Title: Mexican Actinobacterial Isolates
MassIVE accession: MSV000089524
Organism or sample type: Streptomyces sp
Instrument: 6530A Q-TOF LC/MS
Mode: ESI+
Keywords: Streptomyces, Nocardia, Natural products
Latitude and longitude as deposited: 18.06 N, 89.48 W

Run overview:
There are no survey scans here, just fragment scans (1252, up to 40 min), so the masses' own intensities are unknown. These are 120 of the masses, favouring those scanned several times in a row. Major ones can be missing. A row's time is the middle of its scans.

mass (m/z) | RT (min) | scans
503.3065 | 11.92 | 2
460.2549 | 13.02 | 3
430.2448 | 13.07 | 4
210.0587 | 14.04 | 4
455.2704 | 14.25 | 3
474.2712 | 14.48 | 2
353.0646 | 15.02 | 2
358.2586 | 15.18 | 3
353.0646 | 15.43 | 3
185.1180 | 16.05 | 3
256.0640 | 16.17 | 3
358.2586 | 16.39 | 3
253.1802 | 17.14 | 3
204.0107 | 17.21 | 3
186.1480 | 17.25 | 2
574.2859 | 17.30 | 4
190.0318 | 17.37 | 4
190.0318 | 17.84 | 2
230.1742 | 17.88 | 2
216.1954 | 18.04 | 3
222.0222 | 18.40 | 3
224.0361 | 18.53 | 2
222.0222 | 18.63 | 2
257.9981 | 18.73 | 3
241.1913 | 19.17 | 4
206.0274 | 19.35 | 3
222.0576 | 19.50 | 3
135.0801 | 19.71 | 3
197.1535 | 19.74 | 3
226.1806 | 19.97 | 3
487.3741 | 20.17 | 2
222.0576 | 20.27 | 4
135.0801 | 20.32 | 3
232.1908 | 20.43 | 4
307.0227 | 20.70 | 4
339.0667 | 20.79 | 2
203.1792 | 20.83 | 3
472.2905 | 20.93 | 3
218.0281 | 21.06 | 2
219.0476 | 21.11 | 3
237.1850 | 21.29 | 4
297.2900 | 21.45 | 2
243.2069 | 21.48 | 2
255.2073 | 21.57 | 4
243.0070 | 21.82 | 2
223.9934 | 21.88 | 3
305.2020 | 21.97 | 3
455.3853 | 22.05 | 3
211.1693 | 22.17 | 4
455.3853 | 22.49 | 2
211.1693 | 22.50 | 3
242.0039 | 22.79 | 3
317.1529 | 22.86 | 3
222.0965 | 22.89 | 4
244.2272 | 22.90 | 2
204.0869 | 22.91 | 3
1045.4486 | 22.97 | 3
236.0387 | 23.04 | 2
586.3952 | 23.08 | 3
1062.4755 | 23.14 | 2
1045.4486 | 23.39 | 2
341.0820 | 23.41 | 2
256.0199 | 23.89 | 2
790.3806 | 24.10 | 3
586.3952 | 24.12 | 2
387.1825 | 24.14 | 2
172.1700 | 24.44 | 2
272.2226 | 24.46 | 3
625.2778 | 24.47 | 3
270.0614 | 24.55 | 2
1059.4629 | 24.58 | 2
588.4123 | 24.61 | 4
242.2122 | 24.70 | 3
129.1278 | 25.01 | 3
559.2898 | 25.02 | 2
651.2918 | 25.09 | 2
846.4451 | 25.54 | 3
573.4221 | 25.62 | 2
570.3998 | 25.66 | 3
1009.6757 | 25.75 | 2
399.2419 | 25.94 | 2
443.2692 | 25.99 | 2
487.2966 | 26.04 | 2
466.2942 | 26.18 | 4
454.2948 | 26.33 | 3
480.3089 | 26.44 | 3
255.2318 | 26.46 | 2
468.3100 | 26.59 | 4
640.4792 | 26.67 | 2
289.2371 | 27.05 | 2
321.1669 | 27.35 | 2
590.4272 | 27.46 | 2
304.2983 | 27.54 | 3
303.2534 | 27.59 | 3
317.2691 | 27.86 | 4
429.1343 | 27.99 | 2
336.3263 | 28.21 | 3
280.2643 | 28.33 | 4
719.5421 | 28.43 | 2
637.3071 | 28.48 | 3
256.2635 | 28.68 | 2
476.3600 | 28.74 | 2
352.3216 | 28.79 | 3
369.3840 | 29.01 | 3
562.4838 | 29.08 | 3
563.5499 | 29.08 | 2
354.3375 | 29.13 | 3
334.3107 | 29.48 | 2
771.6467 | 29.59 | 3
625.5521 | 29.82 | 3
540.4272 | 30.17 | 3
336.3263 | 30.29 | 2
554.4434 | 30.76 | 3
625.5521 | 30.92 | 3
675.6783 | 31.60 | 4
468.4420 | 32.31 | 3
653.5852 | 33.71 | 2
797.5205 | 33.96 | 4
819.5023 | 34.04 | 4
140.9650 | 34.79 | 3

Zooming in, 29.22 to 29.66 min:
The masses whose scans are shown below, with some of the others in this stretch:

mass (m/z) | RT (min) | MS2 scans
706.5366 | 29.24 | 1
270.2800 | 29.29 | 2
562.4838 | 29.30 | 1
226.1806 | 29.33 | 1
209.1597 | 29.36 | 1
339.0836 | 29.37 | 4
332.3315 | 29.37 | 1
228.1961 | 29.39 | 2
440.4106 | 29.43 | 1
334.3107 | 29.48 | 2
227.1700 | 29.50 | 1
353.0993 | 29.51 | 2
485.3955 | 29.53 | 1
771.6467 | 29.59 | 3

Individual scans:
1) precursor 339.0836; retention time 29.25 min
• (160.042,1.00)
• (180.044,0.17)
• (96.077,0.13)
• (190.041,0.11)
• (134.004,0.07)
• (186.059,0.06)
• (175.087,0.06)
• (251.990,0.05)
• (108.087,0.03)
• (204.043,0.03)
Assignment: [M+H]+ of C15H18N2O3S2; a weak lead is Pyochelin Methyl Ester, COC(=O)C1CSC(C2CSC(c3ccccc3O)=N2)N1C or something close to it. Estimated probability 0.62.
Peak formulas, by exact mass: 186.059 = C8H12NO2S+; 175.087 = C10H11N2O+; 160.042 = C6H10NO2S+
Possible structures for C15H18N2O3S2 [M+H]+ (probability): Thiazostatin B, CN1C(C2CSC(c3ccccc3O)=N2)SCC1(C)C(=O)O 21%; Pyochelin Methyl Ester, COC(=O)C1CSC(C2CSC(c3ccccc3O)=N2)N1C 21%; not listed 58%

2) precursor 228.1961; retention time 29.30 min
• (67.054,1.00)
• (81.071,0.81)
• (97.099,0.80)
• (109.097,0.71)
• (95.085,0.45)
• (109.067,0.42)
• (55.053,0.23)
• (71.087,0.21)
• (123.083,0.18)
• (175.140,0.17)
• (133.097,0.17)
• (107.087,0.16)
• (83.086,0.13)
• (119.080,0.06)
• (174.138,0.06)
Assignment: Composition C13H26NO2+; not identified further. A better scan would help confirm this. Much of the strong signal is not assigned to this ion.

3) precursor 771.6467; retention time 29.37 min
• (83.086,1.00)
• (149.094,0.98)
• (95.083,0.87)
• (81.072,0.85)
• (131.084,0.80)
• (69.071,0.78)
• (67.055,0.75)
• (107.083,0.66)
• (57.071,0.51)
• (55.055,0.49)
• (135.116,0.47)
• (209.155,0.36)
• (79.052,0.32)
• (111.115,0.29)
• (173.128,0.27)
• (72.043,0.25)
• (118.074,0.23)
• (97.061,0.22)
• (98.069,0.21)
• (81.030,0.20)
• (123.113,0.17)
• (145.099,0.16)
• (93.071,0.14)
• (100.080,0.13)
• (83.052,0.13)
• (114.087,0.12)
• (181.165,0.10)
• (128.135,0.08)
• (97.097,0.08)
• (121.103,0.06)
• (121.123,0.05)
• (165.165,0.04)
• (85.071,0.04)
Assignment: By mass alone: 121.103 C9H13+, 93.071 C7H9+, 83.086 C6H11+, 72.043 C3H6NO+, 69.071 C5H9+, 67.055 C5H7+, 57.071 C4H9+, 55.055 C4H7+. No formula scored well. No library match.

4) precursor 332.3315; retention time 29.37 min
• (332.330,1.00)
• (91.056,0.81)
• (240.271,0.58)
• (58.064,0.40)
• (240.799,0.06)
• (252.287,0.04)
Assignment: [M]+ of C23H42N; a weak lead is Benzyl-dimethyl-tetradecylammonium, CCCCCCCCCCCCCC[N+](C)(C)Cc1ccccc1 or something close to it. Estimated probability 0.69.
Peak formulas, by exact mass: 332.330 = C23H42N+ (precursor); 240.271 = C16H34N+ loss of C7H8; 91.056 = C7H7+; 58.064 = C3H8N+

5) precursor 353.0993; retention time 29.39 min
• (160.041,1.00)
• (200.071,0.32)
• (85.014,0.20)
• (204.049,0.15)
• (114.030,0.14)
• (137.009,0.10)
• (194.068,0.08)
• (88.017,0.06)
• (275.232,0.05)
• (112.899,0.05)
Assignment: C16H21N2O3S2+; most likely C16H20N2O3S2 as [M+H]+. No structure assigned. Estimated probability 0.79.
Peak formulas, by exact mass: 200.071 = C12H10NO2+; 137.009 = C4H9OS2+
Possible structures for C16H20N2O3S2 [M+H]+ (probability): Watasemycin B, CC1SC(c2ccccc2O)=NC1C1SCC(C)(C(=O)O)N1C 30%; not listed 70%

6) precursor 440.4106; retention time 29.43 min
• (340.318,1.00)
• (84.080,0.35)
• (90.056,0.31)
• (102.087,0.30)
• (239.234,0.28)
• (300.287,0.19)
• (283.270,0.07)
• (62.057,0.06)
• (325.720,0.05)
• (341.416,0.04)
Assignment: Best ion formula, uncertain: C27H54NO3+. Estimated probability 0.51.
Peak formulas, by exact mass: 340.318 = C21H42NO2+; 300.287 = C18H38NO2+; 239.234 = C16H31O+; 90.056 = C3H8NO2+; 84.080 = C5H10N+

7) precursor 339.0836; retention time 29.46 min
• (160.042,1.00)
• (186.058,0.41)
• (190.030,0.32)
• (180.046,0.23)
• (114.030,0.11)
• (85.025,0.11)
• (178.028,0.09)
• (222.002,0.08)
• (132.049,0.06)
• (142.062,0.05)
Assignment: C15H19N2O3S2+; most likely C15H18N2O3S2 as [M+H]+. No structure assigned. Estimated probability 0.96.
Peak formulas, by exact mass: 222.002 = C10H8NOS2+; 190.030 = C10H8NOS+; 186.058 = C8H12NO2S+; 160.042 = C6H10NO2S+; 132.049 = C5H10NOS+

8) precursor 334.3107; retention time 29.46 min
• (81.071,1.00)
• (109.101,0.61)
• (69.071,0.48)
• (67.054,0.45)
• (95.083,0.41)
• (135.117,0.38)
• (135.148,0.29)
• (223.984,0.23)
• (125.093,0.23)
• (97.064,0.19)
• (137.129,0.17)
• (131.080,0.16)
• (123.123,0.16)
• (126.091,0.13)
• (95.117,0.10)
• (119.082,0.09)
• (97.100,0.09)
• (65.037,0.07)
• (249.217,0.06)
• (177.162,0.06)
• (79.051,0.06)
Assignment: Best ion formula, uncertain: C22H40NO+. Estimated probability 0.89.
Peak formulas, by exact mass: 177.162 = C13H21+; 135.117 = C10H15+; 126.091 = C7H12NO+; 109.101 = C8H13+; 97.100 = C7H13+; 97.064 = C6H9O+; 81.071 = C6H9+; 69.071 = C5H9+; 67.054 = C5H7+; 65.037 = C5H5+

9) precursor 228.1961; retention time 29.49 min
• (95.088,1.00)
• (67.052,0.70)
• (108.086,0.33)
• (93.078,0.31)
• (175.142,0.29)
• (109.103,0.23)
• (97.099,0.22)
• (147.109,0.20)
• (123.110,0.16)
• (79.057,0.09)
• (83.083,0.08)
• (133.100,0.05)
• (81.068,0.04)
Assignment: Composition C13H26NO2+; not identified further. Much of the strong signal is not assigned to this ion.

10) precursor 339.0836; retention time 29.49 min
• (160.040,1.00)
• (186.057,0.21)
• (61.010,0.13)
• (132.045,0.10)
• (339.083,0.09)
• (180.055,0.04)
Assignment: [M+H]+ of C15H18N2O3S2; probably Pyochelin Methyl Ester, COC(=O)C1CSC(C2CSC(c3ccccc3O)=N2)N1C or a near isomer. Estimated probability 0.80.
Peak formulas, by exact mass: 339.083 = C15H19N2O3S2+ (precursor); 160.040 = C9H6NO2+; 132.045 = C8H6NO+; 61.010 = C2H5S+
Possible structures for C15H18N2O3S2 [M+H]+ (probability): Pyochelin Methyl Ester, COC(=O)C1CSC(C2CSC(c3ccccc3O)=N2)N1C 14%; Thiazostatin B, CN1C(C2CSC(c3ccccc3O)=N2)SCC1(C)C(=O)O 14%; not listed 72%

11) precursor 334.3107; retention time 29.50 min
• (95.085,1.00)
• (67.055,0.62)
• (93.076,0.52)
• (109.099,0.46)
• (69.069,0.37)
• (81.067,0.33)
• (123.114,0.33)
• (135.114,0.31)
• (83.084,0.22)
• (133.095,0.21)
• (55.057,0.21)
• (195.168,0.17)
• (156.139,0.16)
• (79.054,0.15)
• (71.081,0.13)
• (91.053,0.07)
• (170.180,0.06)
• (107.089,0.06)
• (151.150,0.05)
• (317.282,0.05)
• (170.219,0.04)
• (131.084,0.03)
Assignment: Best ion formula, uncertain: C22H40NO+. A better scan would help confirm this. Estimated probability 0.84.
Peak formulas, by exact mass: 317.282 = C22H37O+ loss of NH3; 156.139 = C9H18NO+; 109.099 = C8H13+; 95.085 = C7H11+; 91.053 = C7H7+; 83.084 = C6H11+; 79.054 = C6H7+; 69.069 = C5H9+; 67.055 = C5H7+

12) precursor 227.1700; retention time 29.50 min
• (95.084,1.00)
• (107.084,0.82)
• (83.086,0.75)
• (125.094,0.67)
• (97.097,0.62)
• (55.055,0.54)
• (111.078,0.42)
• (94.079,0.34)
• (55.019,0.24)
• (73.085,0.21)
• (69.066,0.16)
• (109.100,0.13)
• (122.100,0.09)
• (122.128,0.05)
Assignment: No formula scored well. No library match.

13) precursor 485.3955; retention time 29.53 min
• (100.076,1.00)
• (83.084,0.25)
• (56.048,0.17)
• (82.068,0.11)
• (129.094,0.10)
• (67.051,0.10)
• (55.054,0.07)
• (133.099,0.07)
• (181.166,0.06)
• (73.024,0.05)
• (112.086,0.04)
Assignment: By mass alone: 83.084 C6H11+, 56.048 C3H6N+, 55.054 C4H7+. No formula scored well. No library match.

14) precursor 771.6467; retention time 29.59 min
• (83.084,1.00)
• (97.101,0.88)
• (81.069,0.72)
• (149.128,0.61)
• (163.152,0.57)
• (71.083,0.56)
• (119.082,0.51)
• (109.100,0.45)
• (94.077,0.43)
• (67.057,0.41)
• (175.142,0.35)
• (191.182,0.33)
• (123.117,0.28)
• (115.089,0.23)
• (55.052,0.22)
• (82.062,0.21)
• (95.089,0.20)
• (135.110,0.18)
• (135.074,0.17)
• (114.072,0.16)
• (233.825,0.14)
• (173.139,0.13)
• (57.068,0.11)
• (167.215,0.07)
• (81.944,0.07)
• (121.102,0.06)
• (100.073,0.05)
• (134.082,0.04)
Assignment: Best ion formula, uncertain: C49H87O6+.

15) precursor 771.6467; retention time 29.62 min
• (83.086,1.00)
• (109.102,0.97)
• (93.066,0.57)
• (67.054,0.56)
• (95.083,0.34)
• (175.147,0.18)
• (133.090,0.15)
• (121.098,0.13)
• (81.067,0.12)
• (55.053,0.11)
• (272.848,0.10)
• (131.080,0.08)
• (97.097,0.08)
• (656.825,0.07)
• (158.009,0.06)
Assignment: Best ion formula, uncertain: C47H88NaO6+.
Peak formulas, by exact mass: 109.102 = C8H13+; 83.086 = C6H11+; 67.054 = C5H7+; 55.053 = C4H7+

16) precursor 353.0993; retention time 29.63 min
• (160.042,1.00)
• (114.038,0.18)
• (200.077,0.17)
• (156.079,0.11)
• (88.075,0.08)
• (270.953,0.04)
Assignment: [M+H]+ of C16H20N2O3S2; a weak lead is Watasemycin B, CC1SC(c2ccccc2O)=NC1C1SCC(C)(C(=O)O)N1C or something close to it. Estimated probability 0.51.
Peak formulas, by exact mass: 160.042 = C6H10NO2S+; 156.079 = C11H10N+; 114.038 = C5H8NS+; 88.075 = C4H10NO+
Possible structures for C16H20N2O3S2 [M+H]+ (probability): Watasemycin B, CC1SC(c2ccccc2O)=NC1C1SCC(C)(C(=O)O)N1C 30%; not listed 70%

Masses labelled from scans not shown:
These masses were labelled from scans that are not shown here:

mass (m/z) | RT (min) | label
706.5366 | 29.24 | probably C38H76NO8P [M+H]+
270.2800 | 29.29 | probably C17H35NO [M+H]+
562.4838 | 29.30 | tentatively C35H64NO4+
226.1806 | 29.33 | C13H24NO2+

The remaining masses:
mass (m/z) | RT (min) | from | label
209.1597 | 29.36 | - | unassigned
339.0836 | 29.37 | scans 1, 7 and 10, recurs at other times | likely Pyochelin Methyl Ester or an isomer, C15H18N2O3S2 [M+H]+ (perhaps background, or a peak's tail)
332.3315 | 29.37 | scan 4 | tentatively Benzyl-dimethyl-tetradecylammonium or an isomer, C23H42N [M]+, usually a lab contaminant
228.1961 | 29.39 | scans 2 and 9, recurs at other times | probably C13H26NO2+ (the spectrum may be mixed) (perhaps background, or a peak's tail)
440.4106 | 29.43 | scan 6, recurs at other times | tentatively C27H54NO3+ (perhaps background, or a peak's tail)
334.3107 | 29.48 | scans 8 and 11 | tentatively C22H40NO+
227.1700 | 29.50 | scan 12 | unassigned
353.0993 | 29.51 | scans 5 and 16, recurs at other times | tentatively Watasemycin B or an isomer, C16H20N2O3S2 [M+H]+ (perhaps background, or a peak's tail)
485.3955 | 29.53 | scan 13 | unassigned
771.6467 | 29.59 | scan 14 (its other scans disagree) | tentatively C49H87O6+